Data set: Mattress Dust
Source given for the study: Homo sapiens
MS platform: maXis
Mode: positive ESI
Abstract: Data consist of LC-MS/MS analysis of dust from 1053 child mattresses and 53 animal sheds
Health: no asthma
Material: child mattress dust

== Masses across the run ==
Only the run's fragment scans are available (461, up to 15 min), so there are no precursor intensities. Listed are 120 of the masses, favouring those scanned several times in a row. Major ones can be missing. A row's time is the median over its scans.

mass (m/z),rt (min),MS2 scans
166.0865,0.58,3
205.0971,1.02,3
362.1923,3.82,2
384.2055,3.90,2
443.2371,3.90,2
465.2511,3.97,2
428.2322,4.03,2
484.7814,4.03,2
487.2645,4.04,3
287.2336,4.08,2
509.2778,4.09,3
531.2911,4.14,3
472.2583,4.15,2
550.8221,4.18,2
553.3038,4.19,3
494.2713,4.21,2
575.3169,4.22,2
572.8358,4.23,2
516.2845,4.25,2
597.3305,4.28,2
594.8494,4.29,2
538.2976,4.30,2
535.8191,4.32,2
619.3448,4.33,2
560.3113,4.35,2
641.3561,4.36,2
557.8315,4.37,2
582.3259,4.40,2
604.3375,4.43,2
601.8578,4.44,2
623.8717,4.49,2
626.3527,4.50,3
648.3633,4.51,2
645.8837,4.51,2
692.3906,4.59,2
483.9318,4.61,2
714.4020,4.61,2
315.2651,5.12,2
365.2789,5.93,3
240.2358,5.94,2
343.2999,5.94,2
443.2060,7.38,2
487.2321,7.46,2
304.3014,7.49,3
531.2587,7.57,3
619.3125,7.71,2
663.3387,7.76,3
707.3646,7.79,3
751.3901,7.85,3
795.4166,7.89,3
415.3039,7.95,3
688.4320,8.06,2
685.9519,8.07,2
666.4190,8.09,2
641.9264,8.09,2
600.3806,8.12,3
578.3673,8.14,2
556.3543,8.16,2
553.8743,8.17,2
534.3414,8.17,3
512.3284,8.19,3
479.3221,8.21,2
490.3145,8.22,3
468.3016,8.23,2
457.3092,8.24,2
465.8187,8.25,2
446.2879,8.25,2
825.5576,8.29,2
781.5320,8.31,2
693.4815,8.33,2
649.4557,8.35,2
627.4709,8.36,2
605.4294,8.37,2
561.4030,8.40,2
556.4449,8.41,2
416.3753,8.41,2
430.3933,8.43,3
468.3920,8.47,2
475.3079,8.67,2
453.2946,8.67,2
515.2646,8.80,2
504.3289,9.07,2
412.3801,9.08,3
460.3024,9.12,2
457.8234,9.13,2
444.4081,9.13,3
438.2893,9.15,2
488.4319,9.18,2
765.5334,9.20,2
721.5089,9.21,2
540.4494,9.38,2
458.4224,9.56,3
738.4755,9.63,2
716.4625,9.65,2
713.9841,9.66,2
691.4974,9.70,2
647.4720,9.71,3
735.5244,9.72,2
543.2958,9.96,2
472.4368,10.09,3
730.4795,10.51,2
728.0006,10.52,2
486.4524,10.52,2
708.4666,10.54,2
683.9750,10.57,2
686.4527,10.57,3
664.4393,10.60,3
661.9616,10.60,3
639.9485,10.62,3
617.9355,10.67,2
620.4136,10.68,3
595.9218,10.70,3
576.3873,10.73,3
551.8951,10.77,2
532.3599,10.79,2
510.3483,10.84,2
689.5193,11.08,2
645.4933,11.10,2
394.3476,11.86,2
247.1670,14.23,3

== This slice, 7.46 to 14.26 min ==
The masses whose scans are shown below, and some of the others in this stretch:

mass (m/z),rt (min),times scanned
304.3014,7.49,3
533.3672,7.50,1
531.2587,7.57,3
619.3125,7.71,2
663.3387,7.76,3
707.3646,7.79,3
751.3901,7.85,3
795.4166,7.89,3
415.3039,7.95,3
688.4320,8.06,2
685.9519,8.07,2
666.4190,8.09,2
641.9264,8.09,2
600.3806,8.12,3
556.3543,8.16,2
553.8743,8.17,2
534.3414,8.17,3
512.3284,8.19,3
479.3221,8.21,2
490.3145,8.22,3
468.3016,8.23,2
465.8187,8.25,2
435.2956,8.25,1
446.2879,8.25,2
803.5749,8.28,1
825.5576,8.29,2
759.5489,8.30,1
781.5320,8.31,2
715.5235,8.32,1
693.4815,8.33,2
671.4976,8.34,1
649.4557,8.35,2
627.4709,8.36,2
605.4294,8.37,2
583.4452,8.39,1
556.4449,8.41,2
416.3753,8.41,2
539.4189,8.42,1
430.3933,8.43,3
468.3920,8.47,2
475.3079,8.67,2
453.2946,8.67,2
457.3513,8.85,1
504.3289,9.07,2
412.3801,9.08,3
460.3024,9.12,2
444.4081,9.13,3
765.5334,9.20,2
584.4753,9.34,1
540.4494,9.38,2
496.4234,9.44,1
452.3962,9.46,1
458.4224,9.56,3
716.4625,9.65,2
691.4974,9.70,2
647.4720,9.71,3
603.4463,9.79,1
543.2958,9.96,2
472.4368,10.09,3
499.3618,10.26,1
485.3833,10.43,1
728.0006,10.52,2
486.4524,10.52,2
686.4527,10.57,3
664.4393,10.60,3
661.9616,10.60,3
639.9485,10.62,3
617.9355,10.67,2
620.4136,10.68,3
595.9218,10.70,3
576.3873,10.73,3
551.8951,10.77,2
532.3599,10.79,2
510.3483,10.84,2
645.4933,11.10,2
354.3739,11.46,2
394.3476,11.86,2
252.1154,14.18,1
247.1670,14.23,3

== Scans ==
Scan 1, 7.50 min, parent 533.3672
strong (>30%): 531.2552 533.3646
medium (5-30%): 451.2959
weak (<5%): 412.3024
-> Best ion formula, uncertain: C26H54NaO9+. Another ion of the same compound would help confirm this.

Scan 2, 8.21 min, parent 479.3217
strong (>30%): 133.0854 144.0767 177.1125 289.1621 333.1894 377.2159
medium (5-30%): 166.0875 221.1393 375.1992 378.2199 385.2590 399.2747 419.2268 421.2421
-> Best ion formula, uncertain: C24H47O9+. Another ion of the same compound would help confirm this. (p = 0.65).
Assigned peaks:
221.1393: C10H21O5+
289.1621: C14H25O6+
333.1894: C16H29O7+
377.2159: C18H33O8+
385.2590: C21H37O6+
399.2747: C22H39O6+
421.2421: C20H37O9+ (C4H10 lost)

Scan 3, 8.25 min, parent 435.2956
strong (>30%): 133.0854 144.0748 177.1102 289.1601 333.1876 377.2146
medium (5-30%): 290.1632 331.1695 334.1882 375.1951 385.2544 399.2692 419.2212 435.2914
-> [M+H]+ of C22H42O8; a weak lead is CCCCCCCCCCCC(=O)OCCOCCOCCOCCOCC(=O)O or something close to it. Another ion of the same compound would help confirm this. (p = 0.55).
Assigned peaks:
333.1876: C16H29O7+
377.2146: C18H33O8+ (C4H10 lost)
385.2544: C21H37O6+
399.2692: C22H39O6+ (2 H2O lost)
435.2914: precursor

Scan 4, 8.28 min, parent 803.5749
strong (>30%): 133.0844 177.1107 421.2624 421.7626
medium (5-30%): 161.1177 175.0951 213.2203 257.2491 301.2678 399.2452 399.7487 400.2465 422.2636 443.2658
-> Best ion formula, uncertain: C40H83O15+. Another ion of the same compound would help confirm this. (p = 0.63).
Assigned peaks:
161.1177: C8H17O3+
175.0951: C8H15O4+
213.2203: C14H29O+
257.2491: C16H33O2+
421.2624: C24H37O6+

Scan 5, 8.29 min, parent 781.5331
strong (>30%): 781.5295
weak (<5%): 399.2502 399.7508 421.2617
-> [M+Na]+ of C38H78O14; a weak lead is CCCCCCCCCCCCOCCOCCOCCOCCOCCOCCOCCOCCOCCOCCOCCOCCOCCO or something close to it. Another ion of the same compound would help confirm this. (p = 0.65).
Assigned peaks:
421.2617: C24H37O6+
781.5295: precursor

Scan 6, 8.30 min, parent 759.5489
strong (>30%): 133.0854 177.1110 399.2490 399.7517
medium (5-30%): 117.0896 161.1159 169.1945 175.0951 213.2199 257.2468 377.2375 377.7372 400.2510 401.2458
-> Appears at about the same time as scan 5, and the two masses fit one molecule, C38H78O14, as [M+Na]+ there and [M+H]+ here. That would make the ion C38H79O14+.
Assigned peaks:
117.0896: C6H13O2+
161.1159: C8H17O3+
169.1945: C12H25+
175.0951: C8H15O4+
213.2199: C14H29O+
257.2468: C16H33O2+
399.2490: C25H35O4+
401.2458: C28H33O2+

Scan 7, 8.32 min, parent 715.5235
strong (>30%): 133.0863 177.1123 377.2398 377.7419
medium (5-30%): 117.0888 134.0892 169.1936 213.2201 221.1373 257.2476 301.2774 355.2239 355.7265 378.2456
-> Likely formula C36H74O13 ([M+H]+, ion C36H75O13+). (p = 0.87).
Possible structures for C36H74O13 [M+H]+ (probability):
CCCCCCCCCCCCOCCOCCOCCOCCOCCOCCOCCOCCOCCOCCOCCOCCO, p=45%
none of these, p=55%
Assigned peaks:
169.1936: C12H25+
213.2201: C14H29O+
221.1373: C10H21O5+
257.2476: C16H33O2+
355.2239: C23H31O3+

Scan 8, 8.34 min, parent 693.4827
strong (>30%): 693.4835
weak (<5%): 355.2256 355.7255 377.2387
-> [M+Na]+ of C34H70O12; a weak lead is CCCCCCCCCCCCOCCOCCOCCOCCOCCOCCOCCOCCOCCOCCOCCO or something close to it. Another ion of the same compound would help confirm this. (p = 0.55)

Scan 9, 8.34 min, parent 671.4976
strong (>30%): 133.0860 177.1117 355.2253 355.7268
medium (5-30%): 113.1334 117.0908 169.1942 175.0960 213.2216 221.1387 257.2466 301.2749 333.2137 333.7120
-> Comes out with scan 8, and together they fit one molecule, C34H70O12, as [M+Na]+ there and [M+H]+ here. That would make the ion C34H71O12+.
Assigned peaks:
113.1334: C8H17+
117.0908: C6H13O2+
169.1942: C12H25+
175.0960: C8H15O4+
213.2216: C14H29O+
221.1387: C10H21O5+
257.2466: C16H33O2+
301.2749: C18H37O3+
355.2253: C23H31O3+

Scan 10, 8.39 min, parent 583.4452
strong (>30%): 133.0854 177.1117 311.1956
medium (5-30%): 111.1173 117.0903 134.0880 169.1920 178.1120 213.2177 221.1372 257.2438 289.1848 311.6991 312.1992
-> Best ion formula, uncertain: C30H63O10+. Another ion of the same compound would help confirm this. (p = 0.67).
Assigned peaks:
111.1173: C8H15+
117.0903: C6H13O2+
221.1372: C10H21O5+

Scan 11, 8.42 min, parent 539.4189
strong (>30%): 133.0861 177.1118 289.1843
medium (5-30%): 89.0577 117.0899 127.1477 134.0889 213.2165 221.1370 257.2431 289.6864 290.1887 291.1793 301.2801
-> [M+H]+ of C28H58O9; a weak lead is Octaethylene glycol monododecyl ether, CCCCCCCCCCCCOCCOCCOCCOCCOCCOCCOCCOCCO or something close to it. This scan alone may not settle the call. (p = 0.54).
Assigned peaks:
117.0899: C6H13O2+
127.1477: C9H19+
221.1370: C10H21O5+
291.1793: C14H27O6+

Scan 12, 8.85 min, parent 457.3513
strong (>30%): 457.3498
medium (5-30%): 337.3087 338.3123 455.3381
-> Best ion formula, uncertain: C26H49O6+. (p = 0.57).
Assigned peaks:
337.3087: C22H41O2+
457.3498: precursor

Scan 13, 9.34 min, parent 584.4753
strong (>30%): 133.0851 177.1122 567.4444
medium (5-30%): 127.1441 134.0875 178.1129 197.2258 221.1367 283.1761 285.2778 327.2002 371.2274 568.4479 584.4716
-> [M+NH4]+ of C30H62O9; a weak lead is CCCCCCCCCCCCCCOCCOCCOCCOCCOCCOCCOCCOCCO or something close to it. (p = 0.52).
Assigned peaks:
197.2258: C14H29+
221.1367: C10H21O5+
283.1761: C12H27O7+
285.2778: C18H37O2+
327.2002: C14H31O8+
371.2274: C16H35O9+
567.4444: C30H63O9+ (NH3 lost)
584.4716: precursor

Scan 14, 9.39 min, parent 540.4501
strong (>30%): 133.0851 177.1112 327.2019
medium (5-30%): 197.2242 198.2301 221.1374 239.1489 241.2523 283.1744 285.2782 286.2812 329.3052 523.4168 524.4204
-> Likely formula C28H58O8 ([M+NH4]+, ion C28H62NO8+). (p = 0.85). Class: Organooxygen compounds. This scan alone may not settle the call.
Possible structures for C28H58O8 [M+NH4]+ (probability):
CCCCCCCCCCCCCCOCCOCCOCCOCCOCCOCCOCCO, p=36%
none of these, p=64%
Assigned peaks:
197.2242: C14H29+
239.1489: C10H23O6+
241.2523: C16H33O+
283.1744: C12H27O7+
285.2782: C18H37O2+
327.2019: C14H31O8+
523.4168: C28H59O8+ (NH3 lost)

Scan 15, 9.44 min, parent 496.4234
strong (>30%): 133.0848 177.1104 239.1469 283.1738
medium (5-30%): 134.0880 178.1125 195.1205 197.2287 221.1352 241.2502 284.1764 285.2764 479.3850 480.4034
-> Likely formula C26H54O7 ([M+NH4]+, ion C26H58NO7+). This scan alone may not settle the call. (p = 0.81).
Possible structures for C26H54O7 [M+NH4]+ (probability):
3,6,9,12,15,18-Hexaoxadotriacontan-1-ol, CCCCCCCCCCCCCCOCCOCCOCCOCCOCCOCCO, p=35%
CCCCCCCCCCCCC(C)OCCOCCOCCOCCOCCOCCO (in silico), p=6%
none of these, p=59%
Assigned peaks:
195.1205: C8H19O5+
239.1469: C10H23O6+
241.2502: C16H33O+
283.1738: C12H27O7+

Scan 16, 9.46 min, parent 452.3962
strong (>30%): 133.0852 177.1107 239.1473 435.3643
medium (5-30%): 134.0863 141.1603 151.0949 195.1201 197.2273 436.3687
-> [M+NH4]+ of C24H50O6; a weak lead is CCCCCCCCCCCCCCOCCOCCOCCOCCOCCO or something close to it. (p = 0.50).
Possible structures for C24H50O6 [M+NH4]+ (probability):
CCCCCCCCCCCCCCOCCOCCOCCOCCOCCO, p=43%
CCCCCCCCCCCCC(C)OCCOCCOCCOCCOCCO (in silico), p=5%
none of these, p=52%
Assigned peaks:
151.0949: C6H15O4+
197.2273: C14H29+
239.1473: C10H23O6+
435.3643: C24H51O6+ (NH3 lost)

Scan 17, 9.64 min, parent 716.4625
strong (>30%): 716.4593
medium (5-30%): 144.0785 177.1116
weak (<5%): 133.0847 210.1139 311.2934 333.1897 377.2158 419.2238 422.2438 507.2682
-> Best ion formula, uncertain: C34H70NO12S+. This scan alone may not settle the call. (p = 0.73).
Assigned peaks:
311.2934: C20H39O2+
716.4593: precursor

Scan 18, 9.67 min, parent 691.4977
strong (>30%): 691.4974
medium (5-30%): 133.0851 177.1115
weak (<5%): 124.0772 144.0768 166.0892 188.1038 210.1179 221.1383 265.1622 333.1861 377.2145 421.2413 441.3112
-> Likely formula C35H72O11 ([M+Na]+, ion C35H72NaO11+). This scan alone may not settle the call. (p = 0.74).
Possible structures for C35H72O11 [M+Na]+ (probability):
CCCCCCCCCCCCCCCOCCOCCOCCOCCOCCOCCOCCOCCOCCOCCO, p=32%
CCCCCCCCCCCCCOCCOCCOCCOCCOCCOCCOCCOCCOCCOCCOCC, p=6%
CCCCCCCCCCCCOCC(C)OCC(C)OCC(C)OCCOCCOCCOCCOCCOCCOCCO, p=3%
none of these, p=59%
Assigned peaks:
221.1383: C10H21O5+
265.1622: C12H25O6+
421.2413: C18H38NaO9+
691.4974: precursor

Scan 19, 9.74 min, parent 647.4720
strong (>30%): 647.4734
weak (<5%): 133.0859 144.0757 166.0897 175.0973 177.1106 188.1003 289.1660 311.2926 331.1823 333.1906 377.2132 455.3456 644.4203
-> Likely formula C33H68O10 ([M+Na]+, ion C33H68NaO10+). (p = 0.74).
Possible structures for C33H68O10 [M+Na]+ (probability):
CCCCCCCCCCCCCCCOCCOCCOCCOCCOCCOCCOCCOCCOCCO, p=39%
CCCCCCCCCCCCCOCCOCCOCCOCCOCCOCCOCCOCCOCCOCC, p=12%
CCCCCCCCCCCCOCC(C)OCC(C)OCC(C)OCCOCCOCCOCCOCCOCCO, p=5%
none of these, p=44%
Assigned peaks:
175.0973: C8H15O4+
289.1660: C14H25O6+
311.2926: C20H39O2+
377.2132: C16H34NaO8+
647.4734: precursor

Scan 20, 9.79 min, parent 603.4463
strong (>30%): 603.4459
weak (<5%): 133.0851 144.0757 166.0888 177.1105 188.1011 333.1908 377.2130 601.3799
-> Likely formula C31H64O9 ([M+Na]+, ion C31H64NaO9+).

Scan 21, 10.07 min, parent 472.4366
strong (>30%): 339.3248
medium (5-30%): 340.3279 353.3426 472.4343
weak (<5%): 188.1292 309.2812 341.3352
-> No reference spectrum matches. Candidate ion formulas, none certain: C28H58NO4+ 0.53. Assuming C28H58NO4+: fragment formulas: 353.3426 C23H45O2+, 339.3248 C22H43O2+.

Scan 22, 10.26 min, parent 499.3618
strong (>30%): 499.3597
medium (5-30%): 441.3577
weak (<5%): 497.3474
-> Likely formula C26H52O7 ([M+Na]+, ion C26H52NaO7+). This scan alone may not settle the call. (p = 0.74).
Possible structures for C26H52O7 [M+Na]+ (probability):
CCCCCCCCCCCCCCCC(=O)OCCOCCOCCOCCOCCO, p=33%
CCCCCCCCOCCOCCOCCOCCOCCOC(=O)CCCCCCC, p=5%
none of these, p=62%

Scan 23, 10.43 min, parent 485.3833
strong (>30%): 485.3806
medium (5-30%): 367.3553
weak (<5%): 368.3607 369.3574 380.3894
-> Likely formula C26H54O6 ([M+Na]+, ion C26H54NaO6+). Another ion of the same compound would help confirm this. (p = 0.86).
Assigned peaks:
367.3553: C24H47O2+
485.3806: precursor

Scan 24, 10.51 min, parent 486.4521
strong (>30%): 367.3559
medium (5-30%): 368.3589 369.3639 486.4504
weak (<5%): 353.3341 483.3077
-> Best ion formula, uncertain: C29H60NO4+. (p = 0.76).
Assigned peaks:
367.3559: C24H47O2+
486.4504: precursor

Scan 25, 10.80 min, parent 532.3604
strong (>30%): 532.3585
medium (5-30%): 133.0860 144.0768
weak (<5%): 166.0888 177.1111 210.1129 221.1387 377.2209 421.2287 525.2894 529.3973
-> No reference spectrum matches. Candidate ion formulas, none certain: C31H50NO6+ 0.19; C26H50N3O8+ 0.13.

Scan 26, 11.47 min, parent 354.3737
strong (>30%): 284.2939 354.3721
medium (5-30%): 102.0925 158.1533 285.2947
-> Likely formula C23H47NO ([M+H]+, ion C23H48NO+). (p = 1.00). Class: Fatty Acyls.
Assigned peaks:
102.0925: C5H12NO+
158.1533: C9H20NO+
284.2939: C18H38NO+ (C5H10 lost)
354.3721: precursor

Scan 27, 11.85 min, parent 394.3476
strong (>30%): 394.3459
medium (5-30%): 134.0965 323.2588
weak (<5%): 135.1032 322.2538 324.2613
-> [M+H]+ of C28H43N, probably DODPA, CC(C)(C)CC(C)(C)c1ccc(Nc2ccc(C(C)(C)CC(C)(C)C)cc2)cc1. (p = 0.71).
Possible structures for C28H43N [M+H]+ (probability):
DODPA, CC(C)(C)CC(C)(C)c1ccc(Nc2ccc(C(C)(C)CC(C)(C)C)cc2)cc1, p=71%
CCCCCC(C)(C)c1ccc(Nc2ccc(C(C)(C)CCCCC)cc2)cc1, p=12%
CCC(C)(C)C(C)(C)c1ccc(Nc2ccc(C(C)(C)C(C)(C)CC)cc2)cc1, p=4%
none of these, p=13%
Assigned peaks:
134.0965: C9H12N+
322.2538: C23H32N+ (C5H12 lost)
394.3459: precursor

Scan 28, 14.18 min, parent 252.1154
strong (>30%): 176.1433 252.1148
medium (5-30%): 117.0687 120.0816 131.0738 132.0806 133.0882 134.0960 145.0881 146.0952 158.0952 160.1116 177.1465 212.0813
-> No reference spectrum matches. Candidate ion formulas, none certain: C14H19ClNO+ 0.46; C12H18N3OS+ 0.09.

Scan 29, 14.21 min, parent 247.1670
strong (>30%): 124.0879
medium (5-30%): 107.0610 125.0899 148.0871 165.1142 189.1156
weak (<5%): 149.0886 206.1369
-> Best ion formula, uncertain: C12H19N6+. (p = 0.74).
Assigned peaks:
107.0610: C6H7N2+
124.0879: C6H10N3+
148.0871: C8H10N3+ (C4H9N3 lost)
165.1142: C8H13N4+ (C4H6N2 lost)

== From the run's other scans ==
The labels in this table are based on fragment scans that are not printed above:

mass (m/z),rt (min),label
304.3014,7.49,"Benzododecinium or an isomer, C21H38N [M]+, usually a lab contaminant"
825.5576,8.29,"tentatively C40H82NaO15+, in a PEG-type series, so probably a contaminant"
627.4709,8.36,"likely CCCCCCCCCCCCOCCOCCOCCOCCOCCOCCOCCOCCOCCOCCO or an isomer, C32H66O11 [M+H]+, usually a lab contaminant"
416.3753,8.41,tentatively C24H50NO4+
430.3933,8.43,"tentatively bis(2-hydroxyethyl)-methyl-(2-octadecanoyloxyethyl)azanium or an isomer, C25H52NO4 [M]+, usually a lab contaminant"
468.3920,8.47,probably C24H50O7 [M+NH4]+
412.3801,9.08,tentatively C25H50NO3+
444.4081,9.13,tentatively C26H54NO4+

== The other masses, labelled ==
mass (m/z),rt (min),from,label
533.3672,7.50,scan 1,tentatively C26H54NaO9+
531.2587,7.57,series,"probably an ethoxylated polymer, in a series with steps of C2H4O"
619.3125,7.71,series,"probably an ethoxylated polymer, in a series with steps of C2H4O"
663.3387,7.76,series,"probably an ethoxylated polymer, in a series with steps of C2H4O"
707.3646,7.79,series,"probably an ethoxylated polymer, in a series with steps of C2H4O"
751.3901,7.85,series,"probably an ethoxylated polymer, in a series with steps of C2H4O"
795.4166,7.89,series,"probably an ethoxylated polymer, in a series with steps of C2H4O"
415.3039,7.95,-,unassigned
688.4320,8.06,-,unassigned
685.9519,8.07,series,"probably an ethoxylated polymer, in a series with steps of C2H4O"
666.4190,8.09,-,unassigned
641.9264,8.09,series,"probably an ethoxylated polymer, in a series with steps of C2H4O"
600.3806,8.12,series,"probably an ethoxylated polymer, in a series with steps of C2H4O"
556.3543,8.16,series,"probably an ethoxylated polymer, in a series with steps of C2H4O"
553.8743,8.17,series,"probably an ethoxylated polymer, in a series with steps of C2H4O"
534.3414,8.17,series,"probably an ethoxylated polymer, in a series with steps of C2H4O"
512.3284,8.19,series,"probably an ethoxylated polymer, in a series with steps of C2H4O"
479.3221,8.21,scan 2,"tentatively C24H47O9+, in a PEG-type series, so probably a contaminant"
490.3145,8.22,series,"probably an ethoxylated polymer, in a series with steps of C2H4O"
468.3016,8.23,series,"probably an ethoxylated polymer, in a series with steps of C2H4O"
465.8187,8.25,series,"probably an ethoxylated polymer, in a series with steps of C2H4O"
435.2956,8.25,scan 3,"tentatively CCCCCCCCCCCC(=O)OCCOCCOCCOCCOCC(=O)O or an isomer, C22H42O8 [M+H]+, usually a lab contaminant"
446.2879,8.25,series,"probably an ethoxylated polymer, in a series with steps of C2H4O"
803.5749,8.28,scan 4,"tentatively C40H83O15+, in a PEG-type series, so probably a contaminant"
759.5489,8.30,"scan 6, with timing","probably [M+H]+ of the molecule that gives 781.5320 (C38H78O14), usually a lab contaminant"
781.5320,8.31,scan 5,"tentatively CCCCCCCCCCCCOCCOCCOCCOCCOCCOCCOCCOCCOCCOCCOCCOCCOCCO or an isomer, C38H78O14 [M+Na]+, usually a lab contaminant"
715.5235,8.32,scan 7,"probably C36H74O13 [M+H]+, in a PEG-type series, so probably a contaminant"
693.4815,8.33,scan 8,"tentatively CCCCCCCCCCCCOCCOCCOCCOCCOCCOCCOCCOCCOCCOCCOCCO or an isomer, C34H70O12 [M+Na]+, usually a lab contaminant"
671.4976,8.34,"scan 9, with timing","probably [M+H]+ of the molecule that gives 693.4815 (C34H70O12), usually a lab contaminant"
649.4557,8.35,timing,"probably [M+Na]+ of the molecule that gives 627.4709 (likely CCCCCCCCCCCCOCCOCCOCCOCCOCCOCCOCCOCCOCCOCCO or an isomer), usually a lab contaminant"
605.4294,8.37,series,"probably an ethoxylated polymer, in a series with steps of C2H4O"
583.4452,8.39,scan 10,"tentatively C30H63O10+, in a PEG-type series, so probably a contaminant"
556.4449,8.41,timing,"probably [M+NH4]+ of the molecule that gives 539.4189 (tentatively Octaethylene glycol monododecyl ether or an isomer), usually a lab contaminant"
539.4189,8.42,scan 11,"tentatively Octaethylene glycol monododecyl ether or an isomer, C28H58O9 [M+H]+, usually a lab contaminant"
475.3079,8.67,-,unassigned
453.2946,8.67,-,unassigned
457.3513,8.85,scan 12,tentatively C26H49O6+
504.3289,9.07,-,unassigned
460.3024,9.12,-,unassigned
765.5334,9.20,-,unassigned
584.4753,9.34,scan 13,"tentatively CCCCCCCCCCCCCCOCCOCCOCCOCCOCCOCCOCCOCCO or an isomer, C30H62O9 [M+NH4]+, usually a lab contaminant"
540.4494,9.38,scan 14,"probably C28H58O8 [M+NH4]+, in a PEG-type series, so probably a contaminant"
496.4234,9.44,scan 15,"probably C26H54O7 [M+NH4]+, in a PEG-type series, so probably a contaminant"
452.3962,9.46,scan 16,"tentatively CCCCCCCCCCCCCCOCCOCCOCCOCCOCCO or an isomer, C24H50O6 [M+NH4]+, usually a lab contaminant"
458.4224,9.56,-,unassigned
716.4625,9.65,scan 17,tentatively C34H70NO12S+
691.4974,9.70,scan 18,probably C35H72O11 [M+Na]+
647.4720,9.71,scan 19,probably C33H68O10 [M+Na]+
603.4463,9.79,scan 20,probably C31H64O9 [M+Na]+
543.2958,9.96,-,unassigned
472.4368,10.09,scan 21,unassigned
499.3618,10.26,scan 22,probably C26H52O7 [M+Na]+
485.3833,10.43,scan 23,probably C26H54O6 [M+Na]+
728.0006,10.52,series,"probably an ethoxylated polymer, in a series with steps of C2H4O"
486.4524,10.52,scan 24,tentatively C29H60NO4+
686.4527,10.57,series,"probably an ethoxylated polymer, in a series with steps of C2H4O"
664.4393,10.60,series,"probably an ethoxylated polymer, in a series with steps of C2H4O"
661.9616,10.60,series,"probably an ethoxylated polymer, in a series with steps of C2H4O"
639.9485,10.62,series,"probably an ethoxylated polymer, in a series with steps of C2H4O"
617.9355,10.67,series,"probably an ethoxylated polymer, in a series with steps of C2H4O"
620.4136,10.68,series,"probably an ethoxylated polymer, in a series with steps of C2H4O"
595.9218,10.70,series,"probably an ethoxylated polymer, in a series with steps of C2H4O"
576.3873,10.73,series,"probably an ethoxylated polymer, in a series with steps of C2H4O"
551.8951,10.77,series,"probably an ethoxylated polymer, in a series with steps of C2H4O"
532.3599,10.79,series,"probably an ethoxylated polymer, in a series with steps of C2H4O"
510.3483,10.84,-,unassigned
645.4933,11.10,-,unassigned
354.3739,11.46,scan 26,probably C23H47NO [M+H]+
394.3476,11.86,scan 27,"likely DODPA, C28H43N [M+H]+, usually a lab contaminant"
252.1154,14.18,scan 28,unassigned
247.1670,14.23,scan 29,tentatively C12H19N6+

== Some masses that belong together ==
- At 8.31 min, 2 masses probably come from one molecule, tentatively CCCCCCCCCCCCOCCOCCOCCOCCOCCOCCOCCOCCOCCOCCOCCOCCOCCO or an isomer (C38H78O14), usually a lab contaminant: 781.5320 [M+Na]+ and 759.5489 [M+H]+.
- At 8.33 min, 2 masses probably come from one molecule, tentatively CCCCCCCCCCCCOCCOCCOCCOCCOCCOCCOCCOCCOCCOCCOCCO or an isomer (C34H70O12), usually a lab contaminant: 693.4815 [M+Na]+ and 671.4976 [M+H]+.
- At 8.36 min, 2 masses probably come from one molecule, likely CCCCCCCCCCCCOCCOCCOCCOCCOCCOCCOCCOCCOCCOCCO or an isomer (C32H66O11), usually a lab contaminant: 627.4709 [M+H]+ and 649.4557 [M+Na]+.
- At 8.42 min, 2 masses probably come from one molecule, tentatively Octaethylene glycol monododecyl ether or an isomer (C28H58O9), usually a lab contaminant: 539.4189 [M+H]+ and 556.4449 [M+NH4]+.